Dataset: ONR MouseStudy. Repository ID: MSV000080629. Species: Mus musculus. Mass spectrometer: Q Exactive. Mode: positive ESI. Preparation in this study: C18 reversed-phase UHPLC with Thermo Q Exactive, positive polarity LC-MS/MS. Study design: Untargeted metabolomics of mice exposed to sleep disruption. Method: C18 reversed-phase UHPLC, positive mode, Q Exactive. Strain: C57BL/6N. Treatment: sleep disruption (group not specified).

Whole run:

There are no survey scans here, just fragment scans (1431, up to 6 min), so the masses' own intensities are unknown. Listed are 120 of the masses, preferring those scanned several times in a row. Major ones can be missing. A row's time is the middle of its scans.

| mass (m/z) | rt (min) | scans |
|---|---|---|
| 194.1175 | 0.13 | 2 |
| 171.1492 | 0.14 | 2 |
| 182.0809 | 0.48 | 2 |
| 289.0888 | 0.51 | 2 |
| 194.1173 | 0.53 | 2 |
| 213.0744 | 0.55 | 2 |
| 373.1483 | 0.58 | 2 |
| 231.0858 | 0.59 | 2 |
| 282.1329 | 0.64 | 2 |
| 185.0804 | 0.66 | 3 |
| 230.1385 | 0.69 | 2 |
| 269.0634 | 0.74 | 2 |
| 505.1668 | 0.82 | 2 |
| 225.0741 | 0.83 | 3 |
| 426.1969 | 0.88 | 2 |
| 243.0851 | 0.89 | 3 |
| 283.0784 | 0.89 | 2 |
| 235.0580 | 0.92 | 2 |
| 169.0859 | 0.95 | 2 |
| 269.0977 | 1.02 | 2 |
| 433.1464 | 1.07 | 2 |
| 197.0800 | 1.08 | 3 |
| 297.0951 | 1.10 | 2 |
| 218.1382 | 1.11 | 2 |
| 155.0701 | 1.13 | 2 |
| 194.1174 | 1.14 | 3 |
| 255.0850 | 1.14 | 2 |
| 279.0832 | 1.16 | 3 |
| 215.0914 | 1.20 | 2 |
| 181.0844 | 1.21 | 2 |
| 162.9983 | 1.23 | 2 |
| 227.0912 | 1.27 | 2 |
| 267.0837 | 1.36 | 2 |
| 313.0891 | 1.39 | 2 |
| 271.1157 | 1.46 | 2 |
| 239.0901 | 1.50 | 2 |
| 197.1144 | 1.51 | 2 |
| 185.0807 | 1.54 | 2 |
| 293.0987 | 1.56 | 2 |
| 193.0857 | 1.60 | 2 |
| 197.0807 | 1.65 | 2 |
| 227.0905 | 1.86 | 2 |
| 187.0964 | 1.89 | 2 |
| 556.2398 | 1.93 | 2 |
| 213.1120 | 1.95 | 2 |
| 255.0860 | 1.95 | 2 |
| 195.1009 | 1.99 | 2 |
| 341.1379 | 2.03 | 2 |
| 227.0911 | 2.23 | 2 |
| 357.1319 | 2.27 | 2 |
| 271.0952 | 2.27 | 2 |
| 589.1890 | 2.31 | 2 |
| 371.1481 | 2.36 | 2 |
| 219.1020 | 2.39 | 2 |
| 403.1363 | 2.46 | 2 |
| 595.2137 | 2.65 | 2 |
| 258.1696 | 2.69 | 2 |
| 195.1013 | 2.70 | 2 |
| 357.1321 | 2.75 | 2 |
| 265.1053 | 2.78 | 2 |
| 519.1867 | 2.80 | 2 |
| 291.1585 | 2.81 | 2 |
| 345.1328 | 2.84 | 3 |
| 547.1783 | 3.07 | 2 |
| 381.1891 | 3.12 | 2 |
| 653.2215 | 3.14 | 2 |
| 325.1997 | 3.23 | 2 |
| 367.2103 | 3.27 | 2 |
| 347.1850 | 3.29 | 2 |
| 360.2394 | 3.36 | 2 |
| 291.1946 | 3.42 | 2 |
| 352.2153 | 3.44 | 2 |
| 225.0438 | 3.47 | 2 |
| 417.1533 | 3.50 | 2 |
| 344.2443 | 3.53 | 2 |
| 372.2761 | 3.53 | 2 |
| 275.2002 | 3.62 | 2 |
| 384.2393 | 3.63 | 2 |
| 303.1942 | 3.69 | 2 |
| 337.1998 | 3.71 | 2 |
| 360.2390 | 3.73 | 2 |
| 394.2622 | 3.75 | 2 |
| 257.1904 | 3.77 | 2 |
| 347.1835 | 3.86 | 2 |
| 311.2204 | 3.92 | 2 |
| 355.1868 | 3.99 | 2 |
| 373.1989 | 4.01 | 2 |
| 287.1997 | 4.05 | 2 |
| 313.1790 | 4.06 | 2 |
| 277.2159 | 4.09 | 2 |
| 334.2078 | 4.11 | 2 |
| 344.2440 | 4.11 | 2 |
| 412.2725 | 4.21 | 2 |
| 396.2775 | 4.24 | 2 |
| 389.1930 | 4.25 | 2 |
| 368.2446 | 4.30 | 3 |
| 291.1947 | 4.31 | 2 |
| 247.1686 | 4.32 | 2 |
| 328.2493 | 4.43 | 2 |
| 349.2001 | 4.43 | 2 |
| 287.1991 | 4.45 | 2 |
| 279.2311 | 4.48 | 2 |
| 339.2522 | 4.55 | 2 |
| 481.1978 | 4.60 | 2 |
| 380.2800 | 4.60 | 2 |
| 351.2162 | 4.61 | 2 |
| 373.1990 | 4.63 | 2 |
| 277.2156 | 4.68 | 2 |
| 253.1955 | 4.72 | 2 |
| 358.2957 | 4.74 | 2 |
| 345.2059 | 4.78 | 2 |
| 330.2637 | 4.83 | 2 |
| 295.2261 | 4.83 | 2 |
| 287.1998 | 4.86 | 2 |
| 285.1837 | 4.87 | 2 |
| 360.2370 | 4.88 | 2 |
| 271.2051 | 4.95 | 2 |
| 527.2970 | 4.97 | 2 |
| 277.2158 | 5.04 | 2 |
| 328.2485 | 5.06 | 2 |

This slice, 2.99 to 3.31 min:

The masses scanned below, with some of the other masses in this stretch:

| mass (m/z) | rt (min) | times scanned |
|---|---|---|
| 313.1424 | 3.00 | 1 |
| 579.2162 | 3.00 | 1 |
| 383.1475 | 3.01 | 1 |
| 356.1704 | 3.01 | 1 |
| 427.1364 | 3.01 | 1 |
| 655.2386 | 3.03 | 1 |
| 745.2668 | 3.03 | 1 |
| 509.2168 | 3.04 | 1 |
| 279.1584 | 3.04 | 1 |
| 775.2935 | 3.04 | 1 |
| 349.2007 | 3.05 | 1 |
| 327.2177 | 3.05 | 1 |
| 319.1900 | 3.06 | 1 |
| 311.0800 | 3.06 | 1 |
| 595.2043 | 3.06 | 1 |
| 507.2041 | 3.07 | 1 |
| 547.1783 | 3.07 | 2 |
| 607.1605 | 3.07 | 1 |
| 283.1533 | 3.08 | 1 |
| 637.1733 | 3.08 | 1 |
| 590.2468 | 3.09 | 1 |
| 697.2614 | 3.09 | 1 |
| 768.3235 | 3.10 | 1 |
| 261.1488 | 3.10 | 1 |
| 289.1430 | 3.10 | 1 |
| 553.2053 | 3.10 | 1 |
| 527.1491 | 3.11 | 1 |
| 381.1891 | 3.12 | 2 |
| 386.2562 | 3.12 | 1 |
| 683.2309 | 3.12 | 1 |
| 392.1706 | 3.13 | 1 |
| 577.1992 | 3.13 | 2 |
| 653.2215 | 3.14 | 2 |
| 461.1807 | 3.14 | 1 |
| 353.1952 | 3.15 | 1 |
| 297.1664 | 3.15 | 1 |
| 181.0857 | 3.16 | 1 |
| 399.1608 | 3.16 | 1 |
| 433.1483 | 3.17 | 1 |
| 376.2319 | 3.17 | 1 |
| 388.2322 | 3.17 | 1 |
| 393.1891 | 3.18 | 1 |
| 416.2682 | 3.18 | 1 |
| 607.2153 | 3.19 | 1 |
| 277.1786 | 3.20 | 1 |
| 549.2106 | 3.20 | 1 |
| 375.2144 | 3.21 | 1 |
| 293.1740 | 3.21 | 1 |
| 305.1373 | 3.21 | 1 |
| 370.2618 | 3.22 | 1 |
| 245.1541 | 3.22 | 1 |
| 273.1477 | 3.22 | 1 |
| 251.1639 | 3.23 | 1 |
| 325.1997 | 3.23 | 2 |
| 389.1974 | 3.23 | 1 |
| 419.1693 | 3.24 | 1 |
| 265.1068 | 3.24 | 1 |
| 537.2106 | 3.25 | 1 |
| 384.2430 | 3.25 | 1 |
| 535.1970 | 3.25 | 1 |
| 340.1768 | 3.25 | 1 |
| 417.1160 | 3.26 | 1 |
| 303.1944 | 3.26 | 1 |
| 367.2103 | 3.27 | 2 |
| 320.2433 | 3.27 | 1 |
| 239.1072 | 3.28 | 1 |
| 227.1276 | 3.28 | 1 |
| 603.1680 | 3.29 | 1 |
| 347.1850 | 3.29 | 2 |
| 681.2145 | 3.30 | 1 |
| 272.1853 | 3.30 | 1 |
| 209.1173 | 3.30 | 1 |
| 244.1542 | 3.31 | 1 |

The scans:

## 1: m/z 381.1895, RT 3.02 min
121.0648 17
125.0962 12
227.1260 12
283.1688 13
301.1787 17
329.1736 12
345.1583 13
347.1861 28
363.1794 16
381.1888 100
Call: Peaks explained: 363.1794 C20H27O6+, 301.1787 C19H25O3+, 283.1688 C19H23O2+, 125.0962 C8H13O+, 121.0648 C8H9O+. Composition C20H29O7+; not identified further.

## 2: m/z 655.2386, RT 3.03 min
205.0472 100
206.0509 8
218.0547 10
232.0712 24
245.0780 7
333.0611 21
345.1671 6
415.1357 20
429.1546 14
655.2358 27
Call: Fragments: 333.0611 C16H13O8+, 205.0472 C9H10NaO4+. Likely formula C32H40O13 ([M+Na]+, ion C32H40NaO13+).
Candidates for C32H40O13 [M+Na]+, with the chance of each:
  0.08 COc1cc(C(O)C(CO)Oc2c(OC)cc(C(O)C(CO)Oc3c(OC)cc(C=CCO)cc3OC)cc2OC)ccc1O (in silico)
  0.03 COc1cc(C(O)C(CO)Oc2c(OC)cc(C=CCO)cc2OC)ccc1OC(CO)C(O)c1cc(OC)c(O)c(OC)c1 (in silico)
  0.89 not listed

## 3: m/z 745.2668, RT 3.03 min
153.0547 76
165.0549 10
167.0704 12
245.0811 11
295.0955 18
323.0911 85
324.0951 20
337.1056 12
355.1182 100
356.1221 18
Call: Composition C37H45O16+; not identified further.

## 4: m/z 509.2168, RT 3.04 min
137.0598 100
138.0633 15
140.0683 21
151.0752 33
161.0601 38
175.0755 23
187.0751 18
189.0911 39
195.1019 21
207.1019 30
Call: Peaks explained: 189.0911 C12H13O2+, 137.0598 C8H9O2+. Likely formula C29H32O8 ([M+H]+, ion C29H33O8+).

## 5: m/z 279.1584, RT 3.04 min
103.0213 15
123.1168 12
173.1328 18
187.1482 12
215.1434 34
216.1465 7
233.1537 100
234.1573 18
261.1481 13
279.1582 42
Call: Peaks explained: 261.1481 C16H21O3+, 233.1537 C15H21O2+, 215.1434 C15H19O+, 187.1482 C14H19+, 173.1328 C13H17+, 123.1168 C9H15+. Likely formula C16H22O4 ([M+H]+, ion C16H23O4+).

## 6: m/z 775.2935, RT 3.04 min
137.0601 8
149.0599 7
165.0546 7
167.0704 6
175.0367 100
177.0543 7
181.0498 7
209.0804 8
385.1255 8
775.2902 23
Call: Assigned product ions: 385.1255 C19H22NaO7+, 209.0804 C11H13O4+, 175.0367 C8H8NaO3+, 137.0601 C8H9O2+. Likely formula C40H48O14 ([M+Na]+, ion C40H48NaO14+).
Candidates for C40H48O14 [M+Na]+, with the chance of each:
  0.16 COc1cc(C(O)C(CO)Oc2ccc(C(O)C(CO)Oc3ccc(C4Oc5c(OC)cc(CCCO)cc5C4CO)cc3OC)cc2OC)ccc1O (in silico)
  0.84 not listed

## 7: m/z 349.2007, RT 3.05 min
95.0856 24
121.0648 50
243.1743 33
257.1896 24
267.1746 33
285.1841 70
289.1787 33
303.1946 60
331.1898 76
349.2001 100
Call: Assigned ions: 331.1898 C20H27O4+, 303.1946 C19H27O3+, 285.1841 C19H25O2+. Composition C20H29O5+; not identified further.

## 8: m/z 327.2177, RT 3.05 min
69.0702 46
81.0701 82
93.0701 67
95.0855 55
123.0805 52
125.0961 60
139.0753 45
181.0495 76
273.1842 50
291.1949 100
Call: Fragments: 291.1949 C18H27O3+, 125.0961 C8H13O+, 123.0805 C8H11O+, 95.0855 C7H11+, 93.0701 C7H9+, 81.0701 C6H9+. Composition C18H31O5+; not identified further.

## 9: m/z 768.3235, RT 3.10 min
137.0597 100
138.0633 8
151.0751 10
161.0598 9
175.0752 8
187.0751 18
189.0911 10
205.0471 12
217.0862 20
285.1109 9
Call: Best ion formula, uncertain: C40H50NO14+. A better scan would help confirm this.

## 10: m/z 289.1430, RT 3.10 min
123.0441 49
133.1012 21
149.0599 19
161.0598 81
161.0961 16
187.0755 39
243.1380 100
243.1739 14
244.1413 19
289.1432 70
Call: Peaks explained: 243.1380 C16H19O2+, 187.0755 C12H11O2+, 161.0598 C10H9O2+, 123.0441 C7H7O2+. Likely formula C17H20O4 ([M+H]+, ion C17H21O4+).

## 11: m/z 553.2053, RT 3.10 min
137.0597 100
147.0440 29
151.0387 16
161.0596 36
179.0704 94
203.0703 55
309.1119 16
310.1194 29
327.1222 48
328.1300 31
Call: Assigned product ions: 327.1222 C19H19O5+, 203.0703 C12H11O3+, 179.0704 C10H11O3+, 161.0596 C10H9O2+, 147.0440 C9H7O2+, 137.0597 C8H9O2+. Best ion formula, uncertain: C30H33O10+.

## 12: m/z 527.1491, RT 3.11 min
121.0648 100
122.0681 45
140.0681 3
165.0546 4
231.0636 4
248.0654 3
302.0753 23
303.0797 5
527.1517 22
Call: Best ion formula, uncertain: C25H28NaO11+. A better scan would help confirm this.

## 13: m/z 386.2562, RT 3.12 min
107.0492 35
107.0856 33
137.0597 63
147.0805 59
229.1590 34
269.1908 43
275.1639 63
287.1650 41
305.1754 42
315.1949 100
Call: Peaks explained: 315.1949 C20H27O3+, 275.1639 C17H23O3+, 137.0597 C8H9O2+. Likely formula C20H32O6 ([M+NH4]+, ion C20H36NO6+).

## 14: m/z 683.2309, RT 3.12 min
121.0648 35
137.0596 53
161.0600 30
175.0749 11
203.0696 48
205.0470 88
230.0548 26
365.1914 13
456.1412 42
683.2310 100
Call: Likely formula C33H40O14 ([M+Na]+, ion C33H40NaO14+). A better scan would help confirm this.

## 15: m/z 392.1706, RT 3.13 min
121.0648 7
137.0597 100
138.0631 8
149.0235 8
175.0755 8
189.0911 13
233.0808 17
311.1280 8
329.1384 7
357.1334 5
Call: Assigned product ions: 329.1384 C19H21O5+, 311.1280 C19H19O4+, 233.0808 C13H13O4+, 189.0911 C12H13O2+, 175.0755 C11H11O2+, 137.0597 C8H9O2+. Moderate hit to Nortrachelogenin, OC1(Cc2ccc(O)c(OC)c2)C(=O)OCC1Cc1ccc(O)c(OC)c1; C20H22O7 as [M+NH4]+. The formula is firmer than the structure.

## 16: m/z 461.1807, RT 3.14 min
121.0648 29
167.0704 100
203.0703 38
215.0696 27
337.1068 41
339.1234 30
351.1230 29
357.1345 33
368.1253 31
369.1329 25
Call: Fragment formulas: 357.1345 C20H21O6+, 203.0703 C12H11O3+, 167.0704 C9H11O3+. Likely formula C24H28O9 ([M+H]+, ion C24H29O9+).

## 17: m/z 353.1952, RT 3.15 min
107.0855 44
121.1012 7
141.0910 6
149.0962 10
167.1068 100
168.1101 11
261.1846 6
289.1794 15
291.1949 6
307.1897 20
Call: Fragments: 307.1897 C18H27O4+, 289.1794 C18H25O3+, 167.1068 C10H15O2+, 107.0855 C8H11+. Likely formula C19H28O6 ([M+H]+, ion C19H29O6+).

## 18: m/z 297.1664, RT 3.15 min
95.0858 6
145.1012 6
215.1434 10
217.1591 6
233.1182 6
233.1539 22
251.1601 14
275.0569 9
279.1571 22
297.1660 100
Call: Best ion formula, uncertain: C14H26NaO5+. A better scan would help confirm this.

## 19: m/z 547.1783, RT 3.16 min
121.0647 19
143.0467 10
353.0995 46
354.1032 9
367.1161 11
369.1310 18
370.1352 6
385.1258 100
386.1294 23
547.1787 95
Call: Fragment formulas: 385.1258 C19H22NaO7+, 369.1310 C19H22NaO6+, 367.1161 C19H20NaO6+, 353.0995 C18H18NaO6+, 143.0467 C8H8NaO+, 121.0647 C8H9O+. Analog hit: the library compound | COC(=O)C1=COC(OC2OC(CO)C(O)C(O)C2O)C(=CCOC(=O)C=Cc2ccccc2)C1CC(=O)OCCc1ccc(O)cc1 | [M+Na]+ | delta -146.0368 | -C9H6O2. So [M+Na]+ of C25H32O12. The formula is firmer than the structure.

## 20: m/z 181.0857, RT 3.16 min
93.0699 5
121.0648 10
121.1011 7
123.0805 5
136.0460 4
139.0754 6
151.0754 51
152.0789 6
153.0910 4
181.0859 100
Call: Fragments: 153.0910 C9H13O2+, 151.0754 C9H11O2+, 139.0754 C8H11O2+, 123.0805 C8H11O+, 121.0648 C8H9O+, 93.0699 C7H9+. Composition C10H13O3+; not identified further.

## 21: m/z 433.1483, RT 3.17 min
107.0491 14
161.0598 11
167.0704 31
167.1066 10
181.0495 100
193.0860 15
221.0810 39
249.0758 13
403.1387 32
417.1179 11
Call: Fragments: 221.0810 C12H13O4+, 181.0495 C9H9O4+. Composition C22H25O9+; not identified further.

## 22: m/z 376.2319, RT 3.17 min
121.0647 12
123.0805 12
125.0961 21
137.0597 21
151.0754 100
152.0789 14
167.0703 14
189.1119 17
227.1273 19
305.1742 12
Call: Formula candidates: C18H34NO7+ 0.63. Assuming C18H34NO7+: peaks explained: 227.1273 C12H19O4+, 189.1119 C9H17O4+, 167.0703 C9H11O3+, 151.0754 C9H11O2+, 137.0597 C8H9O2+, 125.0961 C8H13O+.

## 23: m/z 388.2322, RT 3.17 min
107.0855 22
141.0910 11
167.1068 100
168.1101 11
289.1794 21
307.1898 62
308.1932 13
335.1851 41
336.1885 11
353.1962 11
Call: Assigned product ions: 335.1851 C19H27O5+, 307.1898 C18H27O4+, 167.1068 C10H15O2+. Likely formula C19H30O7 ([M+NH4]+, ion C19H34NO7+).

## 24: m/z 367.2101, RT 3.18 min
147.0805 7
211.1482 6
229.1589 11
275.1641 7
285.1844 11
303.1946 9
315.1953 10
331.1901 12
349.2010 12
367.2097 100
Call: Fragment formulas: 349.2010 C20H29O5+, 331.1901 C20H27O4+. Best ion formula, uncertain: C20H31O6+.

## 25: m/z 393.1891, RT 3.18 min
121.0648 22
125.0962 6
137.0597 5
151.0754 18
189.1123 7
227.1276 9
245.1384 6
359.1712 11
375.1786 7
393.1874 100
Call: Elutes with scan 23, and together they fit one molecule, C19H30O7, as [M+NH4]+ there and [M+Na]+ here. The ion is then C19H30NaO7+.

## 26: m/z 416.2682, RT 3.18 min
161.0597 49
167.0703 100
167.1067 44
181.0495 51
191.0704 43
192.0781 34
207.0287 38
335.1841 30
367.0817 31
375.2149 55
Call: Not annotated.

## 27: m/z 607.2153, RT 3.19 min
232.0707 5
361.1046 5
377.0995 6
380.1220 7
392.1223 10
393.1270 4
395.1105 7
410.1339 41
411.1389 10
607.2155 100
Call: Peaks explained: 377.0995 C20H18NaO6+, 361.1046 C20H18NaO5+. Likely formula C31H36O11 ([M+Na]+, ion C31H36NaO11+). Likely class: 2-arylbenzofuran flavonoids.
Candidates for C31H36O11 [M+Na]+, with the chance of each:
  0.47 buddlenol B, COc1cc(C(O)C(CO)Oc2c(OC)cc(C3Oc4c(OC)cc(C=CCO)cc4C3CO)cc2OC)ccc1O
  0.53 not listed

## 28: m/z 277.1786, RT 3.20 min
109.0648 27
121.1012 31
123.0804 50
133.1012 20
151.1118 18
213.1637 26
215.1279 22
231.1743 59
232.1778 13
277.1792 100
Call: [M+H]+ of C17H24O3; best candidate, uncertain: 13-Keto-8(14)-Podocarpen-18-oic acid, CC1(C(=O)O)CCCC2(C)C3CCC(=O)C=C3CCC12.
Candidates for C17H24O3 [M+H]+, with the chance of each:
  0.57 13-Keto-8(14)-Podocarpen-18-oic acid, CC1(C(=O)O)CCCC2(C)C3CCC(=O)C=C3CCC12
  0.43 not listed

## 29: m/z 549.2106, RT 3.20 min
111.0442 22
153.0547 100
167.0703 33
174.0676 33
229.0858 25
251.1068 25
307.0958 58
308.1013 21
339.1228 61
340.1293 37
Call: Peaks explained: 339.1228 C20H19O5+, 307.0958 C19H15O4+, 251.1068 C17H15O2+, 229.0858 C14H13O3+, 167.0703 C9H11O3+, 153.0547 C8H9O3+. Best ion formula, uncertain: C31H33O9+.

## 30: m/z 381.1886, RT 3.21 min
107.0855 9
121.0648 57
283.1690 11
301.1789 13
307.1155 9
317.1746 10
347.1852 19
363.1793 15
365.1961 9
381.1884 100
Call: Formula candidates: C20H29O7+ 0.74. The first would be C20H28O7 as [M+H]+. Assuming C20H29O7+: fragment formulas: 363.1793 C20H27O6+, 301.1789 C19H25O3+, 283.1690 C19H23O2+, 121.0648 C8H9O+. Losses from the precursor: H2O to 363.1793.

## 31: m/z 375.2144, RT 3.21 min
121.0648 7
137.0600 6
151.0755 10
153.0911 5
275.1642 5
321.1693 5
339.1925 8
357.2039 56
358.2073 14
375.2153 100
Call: Fragments: 357.2039 C20H30NaO4+, 151.0755 C9H11O2+, 121.0648 C8H9O+. Likely formula C20H32O5 ([M+Na]+, ion C20H32NaO5+).
Candidates for C20H32O5 [M+Na]+, with the chance of each:
  0.17 Prostaglandin E2, CCCCCC(O)C=CC1C(O)CC(=O)C1CC=CCCCC(=O)O
  0.09 CC(C)C1CC2C3(C)CC4(O)OC(C5C(C)C(O)CC53O)C2(O)C14C
  0.05 Isograyanotoxin II, CC1=C2CCC3C(O)C2(CC(O)C2(O)C1CC(O)C2(C)C)CC3(C)O
  0.04 CC(C)C1C(O)C2C3(C)CC4(O)OC(C5C(C)CCC53O)C2(O)C14C
  0.65 not listed

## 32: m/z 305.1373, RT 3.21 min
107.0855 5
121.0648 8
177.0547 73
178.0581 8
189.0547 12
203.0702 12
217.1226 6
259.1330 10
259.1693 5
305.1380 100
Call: Assigned ions: 203.0702 C12H11O3+, 189.0547 C11H9O3+, 177.0547 C10H9O3+. Likely formula C17H20O5 ([M+H]+, ion C17H21O5+).
Candidates for C17H20O5 [M+H]+, with the chance of each:
  0.09 CC1(C(=O)O)CCCC2(C)c3cc(O)c(O)cc3C(=O)CC12 (in silico)
  0.06 CC1(C(=O)O)CCCC2(C)c3ccc(O)c(O)c3C(=O)CC12 (in silico)
  0.85 not listed

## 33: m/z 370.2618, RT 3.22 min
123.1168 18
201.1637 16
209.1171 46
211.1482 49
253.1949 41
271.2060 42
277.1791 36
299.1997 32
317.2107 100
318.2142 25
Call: Small ions: 123.1168 C9H15+.

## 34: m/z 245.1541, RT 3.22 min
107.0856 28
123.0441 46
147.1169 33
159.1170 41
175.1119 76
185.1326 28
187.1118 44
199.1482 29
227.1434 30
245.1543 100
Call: Fragments: 187.1118 C13H15O+, 175.1119 C12H15O+, 159.1170 C12H15+, 123.0441 C7H7O2+. Composition C16H21O2+; not identified further.

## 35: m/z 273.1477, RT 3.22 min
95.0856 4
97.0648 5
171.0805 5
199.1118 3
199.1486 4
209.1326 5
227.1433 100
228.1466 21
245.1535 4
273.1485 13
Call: Peaks explained: 227.1433 C16H19O+, 209.1326 C16H17+, 171.0805 C12H11O+, 97.0648 C6H9O+. Composition C17H21O3+; not identified further.

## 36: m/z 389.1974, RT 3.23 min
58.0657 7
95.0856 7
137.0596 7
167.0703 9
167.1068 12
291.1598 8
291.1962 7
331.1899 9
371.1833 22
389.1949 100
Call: Small ions: 95.0856 C7H11+, 58.0657 C3H8N+.

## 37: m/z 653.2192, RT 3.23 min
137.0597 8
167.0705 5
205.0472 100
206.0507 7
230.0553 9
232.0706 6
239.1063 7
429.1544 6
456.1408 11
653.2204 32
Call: Peaks explained: 239.1063 C16H15O2+, 205.0472 C9H10NaO4+, 137.0597 C8H9O2+. Likely formula C32H38O13 ([M+Na]+, ion C32H38NaO13+).

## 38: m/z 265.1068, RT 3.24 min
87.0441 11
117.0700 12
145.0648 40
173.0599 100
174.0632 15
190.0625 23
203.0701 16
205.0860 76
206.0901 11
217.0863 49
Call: Fragment formulas: 217.0863 C13H13O3+, 205.0860 C12H13O3+, 173.0599 C11H9O2+, 145.0648 C10H9O+. Composition C14H17O5+; not identified further.

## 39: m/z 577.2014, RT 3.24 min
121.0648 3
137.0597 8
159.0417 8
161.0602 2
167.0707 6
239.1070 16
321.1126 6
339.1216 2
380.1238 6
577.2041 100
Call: Likely formula C30H34O10 ([M+Na]+, ion C30H34NaO10+). A better scan would help confirm this.

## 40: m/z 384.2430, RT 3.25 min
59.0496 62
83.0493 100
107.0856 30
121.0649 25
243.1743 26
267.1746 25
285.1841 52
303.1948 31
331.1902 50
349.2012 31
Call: Small ions: 121.0649 C8H9O+, 107.0856 C8H11+, 83.0493 C5H7O+, 59.0496 C3H7O+.

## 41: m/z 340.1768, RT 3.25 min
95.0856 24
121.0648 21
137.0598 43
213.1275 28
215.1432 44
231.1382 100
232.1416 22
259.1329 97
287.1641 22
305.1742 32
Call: Small ions: 95.0856 C7H11+.

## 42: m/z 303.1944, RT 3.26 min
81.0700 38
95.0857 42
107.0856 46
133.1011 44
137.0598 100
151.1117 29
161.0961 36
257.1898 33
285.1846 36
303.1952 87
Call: Assigned ions: 133.1011 C10H13+, 107.0856 C8H11+, 95.0857 C7H11+. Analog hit: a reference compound | CC1CCC2(CO)C(C(=O)O)=CCCC2C1(C)CCC(CO)CCO | [M+H-2H2O]+ | delta -16.0313 | -CH4. That gives C19H27O3+. The link is tentative.

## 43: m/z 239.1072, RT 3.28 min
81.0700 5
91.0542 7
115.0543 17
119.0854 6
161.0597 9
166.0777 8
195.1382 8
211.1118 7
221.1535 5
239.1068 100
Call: Fragment formulas: 211.1118 C15H15O+, 161.0597 C10H9O2+, 119.0854 C9H11+, 115.0543 C9H7+, 91.0542 C7H7+, 81.0700 C6H9+. Best ion formula, uncertain: C16H15O2+.

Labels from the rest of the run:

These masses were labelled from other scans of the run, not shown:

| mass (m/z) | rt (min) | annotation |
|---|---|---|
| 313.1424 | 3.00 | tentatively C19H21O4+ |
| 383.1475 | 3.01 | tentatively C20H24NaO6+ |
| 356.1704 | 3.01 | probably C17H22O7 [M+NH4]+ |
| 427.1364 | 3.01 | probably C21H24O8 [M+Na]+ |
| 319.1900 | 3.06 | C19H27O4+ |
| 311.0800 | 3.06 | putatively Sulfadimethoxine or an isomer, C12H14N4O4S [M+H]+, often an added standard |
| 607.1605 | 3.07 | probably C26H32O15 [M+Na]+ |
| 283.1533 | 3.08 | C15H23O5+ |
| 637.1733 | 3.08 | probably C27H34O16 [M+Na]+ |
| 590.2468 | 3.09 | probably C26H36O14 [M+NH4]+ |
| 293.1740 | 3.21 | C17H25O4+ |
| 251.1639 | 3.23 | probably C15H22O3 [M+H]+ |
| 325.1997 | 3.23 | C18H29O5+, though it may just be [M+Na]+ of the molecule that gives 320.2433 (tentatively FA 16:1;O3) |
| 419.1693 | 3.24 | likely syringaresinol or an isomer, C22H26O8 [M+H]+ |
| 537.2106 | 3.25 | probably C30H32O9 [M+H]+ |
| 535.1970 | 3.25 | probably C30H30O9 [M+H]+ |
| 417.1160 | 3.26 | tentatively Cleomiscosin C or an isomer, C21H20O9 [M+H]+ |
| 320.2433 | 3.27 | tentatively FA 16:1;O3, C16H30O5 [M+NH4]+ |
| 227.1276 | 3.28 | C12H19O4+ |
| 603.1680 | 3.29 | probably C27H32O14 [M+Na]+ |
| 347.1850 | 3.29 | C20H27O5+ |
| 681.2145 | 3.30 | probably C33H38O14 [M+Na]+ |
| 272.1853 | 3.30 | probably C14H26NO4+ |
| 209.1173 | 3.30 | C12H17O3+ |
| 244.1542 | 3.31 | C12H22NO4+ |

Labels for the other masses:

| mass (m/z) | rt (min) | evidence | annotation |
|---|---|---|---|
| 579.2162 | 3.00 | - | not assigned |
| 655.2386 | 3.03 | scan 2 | probably C32H40O13 [M+Na]+ |
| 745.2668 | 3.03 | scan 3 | C37H45O16+ |
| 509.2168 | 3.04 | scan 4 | probably C29H32O8 [M+H]+ |
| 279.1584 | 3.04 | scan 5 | probably C16H22O4 [M+H]+ |
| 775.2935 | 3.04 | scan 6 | probably C40H48O14 [M+Na]+ |
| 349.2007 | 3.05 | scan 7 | C20H29O5+ |
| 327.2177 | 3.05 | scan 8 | C18H31O5+ |
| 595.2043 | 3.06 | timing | probably [M+Na]+ of the molecule that gives 590.2468 (C26H36O14) |
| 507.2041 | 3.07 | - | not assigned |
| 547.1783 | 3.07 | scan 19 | probably C25H32O12 [M+Na]+ |
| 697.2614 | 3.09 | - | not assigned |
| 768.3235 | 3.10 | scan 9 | tentatively C40H50NO14+ |
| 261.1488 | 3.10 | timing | probably [M+H-H2O]+ of the molecule that gives 279.1584 (C16H22O4) |
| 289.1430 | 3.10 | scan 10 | probably C17H20O4 [M+H]+ |
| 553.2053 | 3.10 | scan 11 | tentatively C30H33O10+ |
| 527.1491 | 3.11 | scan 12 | tentatively C25H28NaO11+ |
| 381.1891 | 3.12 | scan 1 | C20H29O7+ |
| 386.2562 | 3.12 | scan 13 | probably C20H32O6 [M+NH4]+ |
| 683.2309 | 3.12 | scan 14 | probably C33H40O14 [M+Na]+ |
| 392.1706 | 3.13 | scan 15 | tentatively Nortrachelogenin or an isomer, C20H22O7 [M+NH4]+ |
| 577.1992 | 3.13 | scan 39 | probably C30H34O10 [M+Na]+ |
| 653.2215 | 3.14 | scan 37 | probably C32H38O13 [M+Na]+ |
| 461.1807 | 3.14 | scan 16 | probably C24H28O9 [M+H]+ |
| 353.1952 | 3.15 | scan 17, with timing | probably [M+H-H2O]+ of the molecule that gives 388.2322 (C19H30O7) |
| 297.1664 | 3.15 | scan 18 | tentatively C14H26NaO5+ |
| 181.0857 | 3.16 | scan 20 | C10H13O3+ |
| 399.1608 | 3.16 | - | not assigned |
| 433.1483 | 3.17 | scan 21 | C22H25O9+ |
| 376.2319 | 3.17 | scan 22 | not assigned |
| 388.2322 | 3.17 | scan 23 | probably C19H30O7 [M+NH4]+ |
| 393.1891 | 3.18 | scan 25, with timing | probably [M+Na]+ of the molecule that gives 388.2322 (C19H30O7) |
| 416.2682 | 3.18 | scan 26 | not assigned |
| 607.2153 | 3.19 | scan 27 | probably C31H36O11 [M+Na]+ |
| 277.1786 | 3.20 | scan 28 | tentatively 13-Keto-8(14)-Podocarpen-18-oic acid, C17H24O3 [M+H]+ |
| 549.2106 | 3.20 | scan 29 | tentatively C31H33O9+ |
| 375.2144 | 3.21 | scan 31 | probably C20H32O5 [M+Na]+ |
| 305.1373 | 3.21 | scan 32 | probably C17H20O5 [M+H]+ |
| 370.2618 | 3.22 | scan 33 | not assigned |
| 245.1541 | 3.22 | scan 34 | C16H21O2+ |
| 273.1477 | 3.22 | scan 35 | C17H21O3+ |
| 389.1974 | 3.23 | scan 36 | not assigned |
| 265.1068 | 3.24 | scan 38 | C14H17O5+ |
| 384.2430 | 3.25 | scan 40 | not assigned |
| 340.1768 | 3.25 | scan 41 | not assigned |
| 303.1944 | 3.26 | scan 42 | C19H27O3+ |
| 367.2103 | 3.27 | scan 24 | tentatively C20H31O6+ |
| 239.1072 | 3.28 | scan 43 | tentatively C16H15O2+ |

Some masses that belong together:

- At 3.04 min, 2 masses probably come from one molecule, C16H22O4: 279.1584 [M+H]+ and 261.1488 [M+H-H2O]+.
- At 3.09 min, 2 masses probably come from one molecule, C26H36O14: 590.2468 [M+NH4]+ and 595.2043 [M+Na]+.
- At 3.17 min, 3 masses probably come from one molecule, C19H30O7: 388.2322 [M+NH4]+, 393.1891 [M+Na]+ and 353.1952 [M+H-H2O]+.